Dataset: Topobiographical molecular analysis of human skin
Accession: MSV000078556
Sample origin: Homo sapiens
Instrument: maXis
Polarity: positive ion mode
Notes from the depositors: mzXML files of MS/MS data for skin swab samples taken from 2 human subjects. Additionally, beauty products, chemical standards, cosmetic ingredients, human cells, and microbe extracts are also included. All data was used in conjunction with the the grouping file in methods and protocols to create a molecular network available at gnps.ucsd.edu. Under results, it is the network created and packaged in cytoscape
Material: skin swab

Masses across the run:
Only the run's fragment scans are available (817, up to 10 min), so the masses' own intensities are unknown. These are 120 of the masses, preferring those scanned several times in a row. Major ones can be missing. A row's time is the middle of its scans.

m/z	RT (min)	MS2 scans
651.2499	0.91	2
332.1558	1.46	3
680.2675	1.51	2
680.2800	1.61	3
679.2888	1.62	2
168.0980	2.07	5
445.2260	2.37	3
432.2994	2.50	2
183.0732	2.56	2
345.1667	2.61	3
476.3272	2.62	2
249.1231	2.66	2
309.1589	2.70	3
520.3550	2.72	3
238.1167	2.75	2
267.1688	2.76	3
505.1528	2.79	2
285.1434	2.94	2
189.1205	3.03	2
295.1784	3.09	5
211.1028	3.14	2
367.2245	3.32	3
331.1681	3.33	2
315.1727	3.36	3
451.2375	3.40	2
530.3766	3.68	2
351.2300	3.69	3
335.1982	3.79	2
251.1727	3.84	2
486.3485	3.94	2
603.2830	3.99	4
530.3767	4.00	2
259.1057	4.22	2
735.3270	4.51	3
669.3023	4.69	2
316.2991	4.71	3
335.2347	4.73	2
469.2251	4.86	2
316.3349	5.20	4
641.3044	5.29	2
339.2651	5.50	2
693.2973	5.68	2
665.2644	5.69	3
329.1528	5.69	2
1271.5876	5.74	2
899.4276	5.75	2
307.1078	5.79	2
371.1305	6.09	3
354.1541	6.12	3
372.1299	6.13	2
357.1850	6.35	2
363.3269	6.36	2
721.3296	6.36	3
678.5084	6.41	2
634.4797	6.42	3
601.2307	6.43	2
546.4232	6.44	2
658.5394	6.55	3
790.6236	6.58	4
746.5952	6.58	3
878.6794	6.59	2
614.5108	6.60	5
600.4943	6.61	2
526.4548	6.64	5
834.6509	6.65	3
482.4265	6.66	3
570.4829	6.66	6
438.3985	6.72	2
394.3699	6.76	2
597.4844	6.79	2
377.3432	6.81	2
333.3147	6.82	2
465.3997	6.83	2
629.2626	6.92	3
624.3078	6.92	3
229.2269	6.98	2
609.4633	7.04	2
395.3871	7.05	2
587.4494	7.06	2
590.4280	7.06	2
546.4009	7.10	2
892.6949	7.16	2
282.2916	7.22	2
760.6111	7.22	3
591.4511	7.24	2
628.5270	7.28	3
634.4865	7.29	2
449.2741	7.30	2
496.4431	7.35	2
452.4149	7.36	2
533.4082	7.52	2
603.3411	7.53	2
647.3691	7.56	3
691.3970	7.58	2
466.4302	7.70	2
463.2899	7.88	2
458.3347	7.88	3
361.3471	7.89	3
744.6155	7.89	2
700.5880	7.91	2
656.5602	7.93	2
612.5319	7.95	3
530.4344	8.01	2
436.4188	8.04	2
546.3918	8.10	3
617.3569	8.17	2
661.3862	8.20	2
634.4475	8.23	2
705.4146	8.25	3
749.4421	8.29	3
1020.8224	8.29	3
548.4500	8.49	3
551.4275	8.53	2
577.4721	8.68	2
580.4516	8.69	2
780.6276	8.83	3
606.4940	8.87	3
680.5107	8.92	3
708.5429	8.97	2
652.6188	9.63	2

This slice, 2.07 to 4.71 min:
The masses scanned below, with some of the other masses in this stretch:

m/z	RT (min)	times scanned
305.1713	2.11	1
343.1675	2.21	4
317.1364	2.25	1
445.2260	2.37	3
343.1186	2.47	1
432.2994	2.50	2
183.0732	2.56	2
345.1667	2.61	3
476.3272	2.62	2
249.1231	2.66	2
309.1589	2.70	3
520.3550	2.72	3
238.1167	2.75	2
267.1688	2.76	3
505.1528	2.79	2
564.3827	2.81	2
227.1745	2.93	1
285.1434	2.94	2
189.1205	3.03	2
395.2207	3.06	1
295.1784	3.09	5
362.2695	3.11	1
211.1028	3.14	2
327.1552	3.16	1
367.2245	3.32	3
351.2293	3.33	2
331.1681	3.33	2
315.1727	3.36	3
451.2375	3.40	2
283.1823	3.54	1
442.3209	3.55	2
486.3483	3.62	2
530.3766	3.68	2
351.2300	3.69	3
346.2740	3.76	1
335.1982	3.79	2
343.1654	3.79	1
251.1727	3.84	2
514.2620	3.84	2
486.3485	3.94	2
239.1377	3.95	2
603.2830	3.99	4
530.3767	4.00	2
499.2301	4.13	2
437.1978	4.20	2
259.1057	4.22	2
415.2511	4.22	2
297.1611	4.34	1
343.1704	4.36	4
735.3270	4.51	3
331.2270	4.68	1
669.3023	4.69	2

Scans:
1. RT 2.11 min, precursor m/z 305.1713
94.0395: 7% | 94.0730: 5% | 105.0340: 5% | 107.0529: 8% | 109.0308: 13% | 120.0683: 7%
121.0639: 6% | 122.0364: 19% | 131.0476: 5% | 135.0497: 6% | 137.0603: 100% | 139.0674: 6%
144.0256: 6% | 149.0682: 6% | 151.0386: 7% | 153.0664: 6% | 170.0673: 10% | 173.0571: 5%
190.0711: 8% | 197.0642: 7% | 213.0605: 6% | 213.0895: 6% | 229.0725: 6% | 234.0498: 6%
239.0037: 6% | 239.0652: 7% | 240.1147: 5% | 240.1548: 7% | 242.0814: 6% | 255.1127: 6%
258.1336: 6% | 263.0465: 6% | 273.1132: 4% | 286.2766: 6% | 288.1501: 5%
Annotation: Tentative composition C18H25O4+. This scan alone may not settle the call.
Peak assignments:
  173.0571 C11H9O2+ (C7H16O2 lost)
  151.0386 C8H7O3+ (C10H18O lost)
  137.0603 C8H9O2+ (C10H16O2 lost)
  131.0476 C9H7O+ (C9H18O3 lost)
  121.0639 C8H9O+ (C10H16O3 lost)
  105.0340 C7H5O+

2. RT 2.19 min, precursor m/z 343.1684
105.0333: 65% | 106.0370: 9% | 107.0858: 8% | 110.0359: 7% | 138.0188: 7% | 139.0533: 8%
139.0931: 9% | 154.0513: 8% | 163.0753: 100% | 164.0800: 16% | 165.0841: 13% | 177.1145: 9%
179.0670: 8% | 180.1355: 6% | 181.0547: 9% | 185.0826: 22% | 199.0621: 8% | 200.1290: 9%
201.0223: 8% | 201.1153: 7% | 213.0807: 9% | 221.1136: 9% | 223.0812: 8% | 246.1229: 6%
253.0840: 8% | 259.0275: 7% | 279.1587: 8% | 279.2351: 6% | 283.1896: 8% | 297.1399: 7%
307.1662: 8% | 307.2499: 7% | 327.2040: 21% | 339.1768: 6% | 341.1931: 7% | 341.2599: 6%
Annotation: Tentative composition C19H23N2O4+. This scan alone may not settle the call.
Peak assignments:
  253.0840 C16H13O3+ (C3H10N2O lost)
  221.1136 C13H17O3+ (C6H6N2O lost)
  180.1355 C11H18NO+ (C8H5NO3 lost)
  165.0841 C5H13N2O4+ (C14H10 lost)
  163.0753 C10H11O2+ (C9H12N2O2 lost)
  139.0533 C11H7+
  138.0188 C6H4NO3+
  107.0858 C8H11+
  105.0333 C7H5O+

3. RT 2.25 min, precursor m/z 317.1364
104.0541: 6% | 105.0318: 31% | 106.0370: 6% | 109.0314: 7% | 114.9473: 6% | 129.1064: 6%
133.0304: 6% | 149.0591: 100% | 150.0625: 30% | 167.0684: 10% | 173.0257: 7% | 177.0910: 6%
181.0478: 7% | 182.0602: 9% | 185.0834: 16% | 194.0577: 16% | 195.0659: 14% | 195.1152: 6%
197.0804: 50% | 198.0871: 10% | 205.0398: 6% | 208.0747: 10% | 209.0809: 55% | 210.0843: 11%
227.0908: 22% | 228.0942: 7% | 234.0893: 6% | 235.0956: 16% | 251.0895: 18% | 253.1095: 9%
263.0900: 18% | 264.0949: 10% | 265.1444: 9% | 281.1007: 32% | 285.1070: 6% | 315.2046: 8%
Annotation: C18H21O5+; most likely C18H20O5 as [M+H]+. No structure assigned.
Peak assignments:
  263.0900 C14H15O5+ (C4H6 lost)
  251.0895 C13H15O5+ (C5H6 lost)
  235.0956 C13H15O4+ (C5H6O lost)
  227.0908 C11H15O5+ (C7H6 lost)
  209.0809 C11H13O4+ (C7H8O lost)
  197.0804 C10H13O4+ (C8H8O lost)
  195.1152 C15H15+ (C3H6O5 lost)
  195.0659 C10H11O4+ (C8H10O lost)
  181.0478 C9H9O4+ (C9H12O lost)
  177.0910 C11H13O2+ (C7H8O3 lost)
  167.0684 C9H11O3+ (C9H10O2 lost)
  149.0591 C9H9O2+ (C9H12O3 lost)
  105.0318 C7H5O+

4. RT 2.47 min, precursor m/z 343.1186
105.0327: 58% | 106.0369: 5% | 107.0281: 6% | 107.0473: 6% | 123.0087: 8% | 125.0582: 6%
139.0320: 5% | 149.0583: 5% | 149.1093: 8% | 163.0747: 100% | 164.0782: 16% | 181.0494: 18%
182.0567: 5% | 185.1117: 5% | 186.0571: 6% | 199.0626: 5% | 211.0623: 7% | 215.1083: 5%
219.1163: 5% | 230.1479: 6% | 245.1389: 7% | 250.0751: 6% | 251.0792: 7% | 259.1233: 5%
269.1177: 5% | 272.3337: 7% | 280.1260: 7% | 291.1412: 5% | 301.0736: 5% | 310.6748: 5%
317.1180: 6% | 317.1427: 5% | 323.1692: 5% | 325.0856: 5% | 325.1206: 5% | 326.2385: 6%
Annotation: Tentative composition C19H19O6+.
Peak assignments:
  269.1177 C17H17O3+ (C2H2O3 lost)
  219.1163 C17H15+ (C2H4O6 lost)
  181.0494 C9H9O4+ (C10H10O2 lost)
  163.0747 C10H11O2+ (C9H8O4 lost)
  149.0583 C9H9O2+ (C10H10O4 lost)
  125.0582 C7H9O2+
  107.0473 C7H7O+
  105.0327 C7H5O+

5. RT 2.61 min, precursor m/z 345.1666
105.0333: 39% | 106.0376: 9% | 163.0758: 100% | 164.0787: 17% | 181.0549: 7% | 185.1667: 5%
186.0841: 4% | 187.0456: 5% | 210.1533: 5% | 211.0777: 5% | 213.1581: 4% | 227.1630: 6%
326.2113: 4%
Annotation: Tentative composition C20H25O5+.
Ranked candidates for C20H24O5 [M+H]+:
  1-[1-(phenoxymethoxy)propan-2-yloxy]propan-2-yl benzoate, CC(COCOc1ccccc1)OCC(C)OC(=O)c1ccccc1 (0.29)
  CCC1(OCC(C)OC(=O)c2ccccc2)C=CC=CC1(C)C(=O)O (0.05)
  CCOC(=O)C1(C)C=CC=CC1OCC(C)OC(=O)c1ccccc1 (0.03)
  none of these (0.63)
Peak assignments:
  163.0758 C10H11O2+ (C10H14O3 lost)
  105.0333 C7H5O+

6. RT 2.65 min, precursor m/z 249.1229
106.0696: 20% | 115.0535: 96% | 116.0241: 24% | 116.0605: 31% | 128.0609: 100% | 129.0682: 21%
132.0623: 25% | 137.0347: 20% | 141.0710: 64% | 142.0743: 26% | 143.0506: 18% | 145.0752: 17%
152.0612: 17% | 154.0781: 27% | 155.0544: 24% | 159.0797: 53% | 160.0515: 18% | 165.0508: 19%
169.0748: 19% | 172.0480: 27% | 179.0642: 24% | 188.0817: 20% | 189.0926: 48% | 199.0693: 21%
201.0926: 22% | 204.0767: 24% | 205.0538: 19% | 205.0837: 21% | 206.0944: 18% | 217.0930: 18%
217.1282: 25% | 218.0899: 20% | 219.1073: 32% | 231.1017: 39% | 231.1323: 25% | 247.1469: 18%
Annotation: Tentative composition C13H17N2O3+. Another ion of the same compound would help confirm this.

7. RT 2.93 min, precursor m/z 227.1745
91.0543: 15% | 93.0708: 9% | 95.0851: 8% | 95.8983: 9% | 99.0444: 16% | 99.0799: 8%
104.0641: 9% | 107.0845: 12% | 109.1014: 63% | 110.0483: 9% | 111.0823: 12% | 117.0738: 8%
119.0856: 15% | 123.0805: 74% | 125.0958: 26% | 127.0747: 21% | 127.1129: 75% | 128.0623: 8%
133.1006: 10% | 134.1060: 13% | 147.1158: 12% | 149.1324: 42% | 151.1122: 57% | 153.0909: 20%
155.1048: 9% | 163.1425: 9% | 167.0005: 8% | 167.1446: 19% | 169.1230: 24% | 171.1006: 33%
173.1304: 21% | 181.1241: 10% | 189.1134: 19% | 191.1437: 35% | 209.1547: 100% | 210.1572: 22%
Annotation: Tentative composition C12H23N2O2+. This scan alone may not settle the call.
Peak assignments:
  169.1230 C10H17O2+ (C2H6N2 lost)
  163.1425 C7H19N2O2+ (C5H4 lost)
  155.1048 C9H15O2+ (C3H8N2 lost)
  153.0909 C9H13O2+ (C3H10N2 lost)
  151.1122 C10H15O+ (C2H8N2O lost)
  149.1324 C11H17+ (CH6N2O2 lost)
  147.1158 C11H15+
  133.1006 C10H13+
  127.1129 C8H15O+ (C4H8N2O lost)
  127.0747 C7H11O2+ (C5H12N2 lost)
  125.0958 C8H13O+ (C4H10N2O lost)
  123.0805 C8H11O+ (C4H12N2O lost)
  119.0856 C9H11+
  109.1014 C8H13+ (C4H10N2O2 lost)
  107.0845 C8H11+ (C4H12N2O2 lost)
  99.0799 C6H11O+ (C6H12N2O lost)
  99.0444 C5H7O2+ (C7H16N2 lost)
  95.0851 C7H11+ (C5H12N2O2 lost)
  93.0708 C7H9+ (C5H14N2O2 lost)
  91.0543 C7H7+

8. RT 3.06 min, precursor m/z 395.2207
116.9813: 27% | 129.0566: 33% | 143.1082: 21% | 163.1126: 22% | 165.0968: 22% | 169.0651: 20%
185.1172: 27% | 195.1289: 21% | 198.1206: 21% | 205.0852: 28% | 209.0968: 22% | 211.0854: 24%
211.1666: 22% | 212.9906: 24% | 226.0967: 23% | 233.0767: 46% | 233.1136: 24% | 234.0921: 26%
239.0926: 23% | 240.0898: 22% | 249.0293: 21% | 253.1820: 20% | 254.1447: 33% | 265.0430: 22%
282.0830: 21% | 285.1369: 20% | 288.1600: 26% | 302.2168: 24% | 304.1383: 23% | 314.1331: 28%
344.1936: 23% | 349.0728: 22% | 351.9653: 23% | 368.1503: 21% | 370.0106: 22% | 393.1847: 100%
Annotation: Tentative composition C21H27N6O2+. This scan alone may not settle the call.
Peak assignments:
  239.0926 C13H11N4O+ (C8H16N2O lost)
  234.0921 C16H12NO+ (C5H15N5O lost)
  233.1136 C10H13N6O+ (C11H14O lost)
  233.0767 C9H9N6O2+ (C12H18 lost)
  226.0967 C13H12N3O+ (C8H15N3O lost)
  211.0854 C13H11N2O+ (C8H16N4O lost)
  209.0968 C15H13O+ (C6H14N6O lost)
  169.0651 C12H9O+
  163.1126 C11H15O+

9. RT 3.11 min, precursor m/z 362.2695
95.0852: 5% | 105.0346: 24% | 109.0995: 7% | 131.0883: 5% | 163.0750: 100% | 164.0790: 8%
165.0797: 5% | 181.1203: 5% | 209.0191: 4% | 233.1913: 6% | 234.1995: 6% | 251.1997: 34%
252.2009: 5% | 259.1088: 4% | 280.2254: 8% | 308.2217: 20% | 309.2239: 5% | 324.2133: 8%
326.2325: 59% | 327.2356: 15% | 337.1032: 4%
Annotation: Tentative composition C22H36NO3+.
Peak assignments:
  308.2217 C18H30NO3+ (C4H6 lost)
  280.2254 C17H30NO2+ (C5H6O lost)
  251.1997 C16H27O2+ (C6H9NO lost)
  233.1913 C16H25O+ (C6H11NO2 lost)
  181.1203 C11H17O2+ (C11H19NO lost)
  163.0750 C10H11O2+ (C12H25NO lost)
  109.0995 C8H13+
  105.0346 C7H5O+
  95.0852 C7H11+

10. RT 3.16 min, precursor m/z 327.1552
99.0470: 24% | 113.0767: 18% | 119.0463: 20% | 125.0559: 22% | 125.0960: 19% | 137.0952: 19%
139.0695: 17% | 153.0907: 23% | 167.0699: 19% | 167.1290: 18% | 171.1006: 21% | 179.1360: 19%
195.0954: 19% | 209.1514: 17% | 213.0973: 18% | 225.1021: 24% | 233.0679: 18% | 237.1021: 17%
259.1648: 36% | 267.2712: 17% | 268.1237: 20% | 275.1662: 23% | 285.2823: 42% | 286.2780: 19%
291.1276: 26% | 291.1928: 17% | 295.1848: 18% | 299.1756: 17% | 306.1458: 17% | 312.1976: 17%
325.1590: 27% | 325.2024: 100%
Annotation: Tentative composition C20H23O4+. This scan alone may not settle the call.

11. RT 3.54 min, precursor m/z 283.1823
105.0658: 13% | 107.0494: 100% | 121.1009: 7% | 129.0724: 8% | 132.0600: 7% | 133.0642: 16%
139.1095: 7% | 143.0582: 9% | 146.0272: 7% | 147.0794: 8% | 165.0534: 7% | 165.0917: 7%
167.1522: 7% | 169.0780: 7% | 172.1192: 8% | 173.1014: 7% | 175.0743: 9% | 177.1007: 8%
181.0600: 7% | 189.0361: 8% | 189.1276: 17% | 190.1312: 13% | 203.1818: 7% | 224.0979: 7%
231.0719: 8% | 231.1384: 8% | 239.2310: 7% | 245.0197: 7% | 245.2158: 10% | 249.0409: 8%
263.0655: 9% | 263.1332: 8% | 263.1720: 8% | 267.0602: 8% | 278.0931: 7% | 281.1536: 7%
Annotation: Tentative composition C18H23N2O+. This scan alone may not settle the call.
Peak assignments:
  189.1276 C13H17O+ (C5H6N2 lost)
  177.1007 C10H13N2O+ (C8H10 lost)
  167.1522 C10H19N2+ (C8H4O lost)
  147.0794 C10H11O+ (C8H12N2 lost)
  143.0582 C9H7N2+ (C9H16O lost)
  139.1095 C9H15O+ (C9H8N2 lost)
  133.0642 C9H9O+ (C9H14N2 lost)
  121.1009 C9H13+ (C9H10N2O lost)
  107.0494 C7H7O+ (C11H16N2 lost)

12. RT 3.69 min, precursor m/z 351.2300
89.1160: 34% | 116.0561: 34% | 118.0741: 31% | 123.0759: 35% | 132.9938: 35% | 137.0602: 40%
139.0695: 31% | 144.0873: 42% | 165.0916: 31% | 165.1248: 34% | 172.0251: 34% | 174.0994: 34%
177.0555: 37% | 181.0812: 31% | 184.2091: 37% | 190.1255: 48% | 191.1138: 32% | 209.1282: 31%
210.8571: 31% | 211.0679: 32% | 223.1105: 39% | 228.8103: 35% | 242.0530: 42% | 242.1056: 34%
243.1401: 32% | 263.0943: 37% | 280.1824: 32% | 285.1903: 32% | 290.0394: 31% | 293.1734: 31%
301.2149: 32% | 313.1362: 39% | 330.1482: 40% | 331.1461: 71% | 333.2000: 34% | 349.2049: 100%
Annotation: Tentative composition C22H32NaO2+. Another ion of the same compound would help confirm this.

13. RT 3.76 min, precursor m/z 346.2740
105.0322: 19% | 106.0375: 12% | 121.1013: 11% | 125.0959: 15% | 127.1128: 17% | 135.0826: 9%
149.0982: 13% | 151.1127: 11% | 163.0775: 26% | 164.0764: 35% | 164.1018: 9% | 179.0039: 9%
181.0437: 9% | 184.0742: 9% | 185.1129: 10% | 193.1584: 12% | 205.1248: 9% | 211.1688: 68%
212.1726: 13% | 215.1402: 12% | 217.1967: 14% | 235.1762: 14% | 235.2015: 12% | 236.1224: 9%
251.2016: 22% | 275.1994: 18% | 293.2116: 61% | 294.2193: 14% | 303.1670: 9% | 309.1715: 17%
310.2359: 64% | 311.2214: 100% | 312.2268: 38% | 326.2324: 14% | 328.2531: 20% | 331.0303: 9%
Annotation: Tentative composition C22H36NO2+. This scan alone may not settle the call.

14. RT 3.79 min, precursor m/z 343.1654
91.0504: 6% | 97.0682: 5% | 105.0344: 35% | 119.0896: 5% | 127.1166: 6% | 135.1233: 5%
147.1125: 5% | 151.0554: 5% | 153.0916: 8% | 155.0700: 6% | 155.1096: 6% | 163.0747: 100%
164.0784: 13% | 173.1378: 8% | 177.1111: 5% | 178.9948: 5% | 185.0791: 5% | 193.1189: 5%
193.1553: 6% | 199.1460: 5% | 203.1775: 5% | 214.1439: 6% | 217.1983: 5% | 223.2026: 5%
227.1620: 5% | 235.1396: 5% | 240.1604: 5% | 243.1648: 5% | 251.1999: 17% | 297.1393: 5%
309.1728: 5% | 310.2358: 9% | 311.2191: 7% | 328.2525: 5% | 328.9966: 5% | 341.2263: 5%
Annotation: Tentative composition C19H23N2O4+.
Peak assignments:
  199.1460 C15H19+ (C4H4N2O4 lost)
  185.0791 C9H13O4+ (C10H10N2 lost)
  163.0747 C10H11O2+ (C9H12N2O2 lost)
  155.0700 C8H11O3+ (C11H12N2O lost)
  153.0916 C9H13O2+ (C10H10N2O2 lost)
  147.1125 C6H15N2O2+ (C13H8O2 lost)
  105.0344 C7H5O+
  91.0504 C2H7N2O2+

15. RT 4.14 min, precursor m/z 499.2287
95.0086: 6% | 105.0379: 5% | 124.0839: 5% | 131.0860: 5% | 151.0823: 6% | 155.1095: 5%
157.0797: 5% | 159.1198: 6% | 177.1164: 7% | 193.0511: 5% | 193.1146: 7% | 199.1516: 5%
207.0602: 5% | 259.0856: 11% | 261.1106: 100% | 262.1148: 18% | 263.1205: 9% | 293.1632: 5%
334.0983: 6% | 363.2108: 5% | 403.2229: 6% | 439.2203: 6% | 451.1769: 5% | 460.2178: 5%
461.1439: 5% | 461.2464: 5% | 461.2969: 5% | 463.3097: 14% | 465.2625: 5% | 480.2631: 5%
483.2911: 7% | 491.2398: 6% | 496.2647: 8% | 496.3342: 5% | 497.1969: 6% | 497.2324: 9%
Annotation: Tentative composition C26H36NaO8+. This scan alone may not settle the call.
Peak assignments:
  403.2229 C25H32NaO3+ (CH4O5 lost)
  207.0602 C9H12NaO4+
  131.0860 C10H11+
  95.0086 C3H4NaO2+

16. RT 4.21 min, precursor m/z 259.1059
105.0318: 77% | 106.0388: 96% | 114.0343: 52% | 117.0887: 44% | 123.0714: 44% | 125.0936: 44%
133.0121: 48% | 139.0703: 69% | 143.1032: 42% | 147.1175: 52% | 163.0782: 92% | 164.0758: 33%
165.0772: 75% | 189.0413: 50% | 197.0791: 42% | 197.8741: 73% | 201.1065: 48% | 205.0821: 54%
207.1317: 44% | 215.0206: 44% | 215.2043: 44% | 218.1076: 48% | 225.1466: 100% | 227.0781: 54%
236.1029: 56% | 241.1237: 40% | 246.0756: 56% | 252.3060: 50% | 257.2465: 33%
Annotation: Tentative composition C12H16N2NaO3+. Another ion of the same compound would help confirm this.

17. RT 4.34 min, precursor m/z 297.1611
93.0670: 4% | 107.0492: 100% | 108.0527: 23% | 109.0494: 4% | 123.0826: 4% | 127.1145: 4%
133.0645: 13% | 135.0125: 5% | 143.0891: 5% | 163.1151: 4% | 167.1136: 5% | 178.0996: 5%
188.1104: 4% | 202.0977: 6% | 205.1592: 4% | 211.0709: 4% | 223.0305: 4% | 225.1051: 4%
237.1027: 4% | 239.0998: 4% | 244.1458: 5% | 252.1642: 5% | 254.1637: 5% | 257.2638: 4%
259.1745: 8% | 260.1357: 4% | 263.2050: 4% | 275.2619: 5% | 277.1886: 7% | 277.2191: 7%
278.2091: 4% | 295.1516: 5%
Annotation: Tentative composition C18H21N2O2+.
Peak assignments:
  237.1027 C15H13N2O+ (C3H8O lost)
  133.0645 C9H9O+ (C9H12N2O lost)
  107.0492 C7H7O+ (C11H14N2O lost)
  93.0670 C2H9N2O2+

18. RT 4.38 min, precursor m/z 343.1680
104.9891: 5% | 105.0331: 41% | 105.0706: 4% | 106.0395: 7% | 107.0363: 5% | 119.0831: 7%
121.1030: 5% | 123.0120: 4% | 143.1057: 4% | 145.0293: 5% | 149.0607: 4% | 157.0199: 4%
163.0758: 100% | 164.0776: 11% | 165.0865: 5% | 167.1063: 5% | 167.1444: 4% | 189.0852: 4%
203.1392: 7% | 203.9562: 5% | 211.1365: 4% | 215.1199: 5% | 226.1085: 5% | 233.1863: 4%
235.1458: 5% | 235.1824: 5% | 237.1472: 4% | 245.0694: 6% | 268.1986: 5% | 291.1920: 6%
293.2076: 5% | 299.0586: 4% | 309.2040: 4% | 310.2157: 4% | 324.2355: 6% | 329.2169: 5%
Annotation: Tentative composition C19H23N2O4+. This scan alone may not settle the call.
Peak assignments:
  245.0694 C16H9N2O+
  235.1458 C18H19+ (CH4N2O4 lost)
  189.0852 C7H13N2O4+ (C12H10 lost)
  167.1063 C10H15O2+ (C9H8N2O2 lost)
  165.0865 C5H13N2O4+ (C14H10 lost)
  163.0758 C10H11O2+ (C9H12N2O2 lost)
  149.0607 C9H9O2+ (C10H14N2O2 lost)
  145.0293 C9H5O2+ (C10H18N2O2 lost)
  143.1057 C8H15O2+
  119.0831 C9H11+
  105.0706 C8H9+
  105.0331 C7H5O+

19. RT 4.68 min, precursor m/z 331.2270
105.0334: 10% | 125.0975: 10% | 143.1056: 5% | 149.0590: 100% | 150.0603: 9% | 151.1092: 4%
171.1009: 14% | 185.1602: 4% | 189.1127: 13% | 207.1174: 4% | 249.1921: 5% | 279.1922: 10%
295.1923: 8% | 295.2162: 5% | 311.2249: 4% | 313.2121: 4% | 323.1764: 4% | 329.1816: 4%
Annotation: Tentative composition C21H31O3+.
Peak assignments:
  313.2121 C21H29O2+ (H2O lost)
  279.1922 C17H27O3+ (C4H4 lost)
  171.1009 C9H15O3+ (C12H16 lost)
  151.1092 C10H15O+ (C11H16O2 lost)
  149.0590 C9H9O2+ (C12H22O lost)
  143.1056 C8H15O2+ (C13H16O lost)
  105.0334 C7H5O+

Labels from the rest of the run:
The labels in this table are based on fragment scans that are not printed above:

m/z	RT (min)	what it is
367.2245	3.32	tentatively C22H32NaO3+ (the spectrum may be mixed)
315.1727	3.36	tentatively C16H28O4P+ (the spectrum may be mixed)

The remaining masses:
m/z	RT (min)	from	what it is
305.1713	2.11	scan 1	tentatively C18H25O4+
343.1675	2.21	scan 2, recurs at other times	tentatively C19H23N2O4+ (perhaps background, or a peak's tail)
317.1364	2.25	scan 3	probably C18H20O5 [M+H]+
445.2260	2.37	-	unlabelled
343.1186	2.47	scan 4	tentatively C19H19O6+
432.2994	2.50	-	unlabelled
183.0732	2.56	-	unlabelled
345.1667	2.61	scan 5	tentatively C20H25O5+
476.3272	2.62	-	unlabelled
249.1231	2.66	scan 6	tentatively C13H17N2O3+
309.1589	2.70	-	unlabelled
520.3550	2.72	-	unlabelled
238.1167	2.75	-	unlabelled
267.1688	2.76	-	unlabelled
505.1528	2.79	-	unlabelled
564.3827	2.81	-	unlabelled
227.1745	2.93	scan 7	tentatively C12H23N2O2+
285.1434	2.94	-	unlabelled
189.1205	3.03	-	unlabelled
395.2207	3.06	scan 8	tentatively C21H27N6O2+
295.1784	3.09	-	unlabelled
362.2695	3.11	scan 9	tentatively C22H36NO3+
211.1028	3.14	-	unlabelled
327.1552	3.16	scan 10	tentatively C20H23O4+
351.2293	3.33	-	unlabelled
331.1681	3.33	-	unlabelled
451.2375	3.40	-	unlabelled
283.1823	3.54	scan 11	tentatively C18H23N2O+
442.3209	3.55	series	likely a PEG-type polymer or detergent, in a series with steps of C2H4O
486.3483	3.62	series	likely a PEG-type polymer or detergent, in a series with steps of C2H4O
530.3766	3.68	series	likely a PEG-type polymer or detergent, in a series with steps of C2H4O
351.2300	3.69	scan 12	tentatively C22H32NaO2+
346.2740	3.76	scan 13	tentatively C22H36NO2+
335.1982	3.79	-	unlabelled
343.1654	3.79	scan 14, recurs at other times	tentatively C19H23N2O4+ (perhaps background, or a peak's tail)
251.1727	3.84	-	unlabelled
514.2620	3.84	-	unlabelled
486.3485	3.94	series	likely a PEG-type polymer or detergent, in a series with steps of C2H4O
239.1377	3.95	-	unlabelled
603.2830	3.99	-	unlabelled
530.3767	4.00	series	likely a PEG-type polymer or detergent, in a series with steps of C2H4O
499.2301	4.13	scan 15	tentatively C26H36NaO8+
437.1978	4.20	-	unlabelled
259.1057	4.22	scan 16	tentatively C12H16N2NaO3+
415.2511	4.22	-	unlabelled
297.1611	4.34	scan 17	tentatively C18H21N2O2+
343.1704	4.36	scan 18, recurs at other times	tentatively C19H23N2O4+ (perhaps background, or a peak's tail)
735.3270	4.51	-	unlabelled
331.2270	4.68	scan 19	tentatively C21H31O3+
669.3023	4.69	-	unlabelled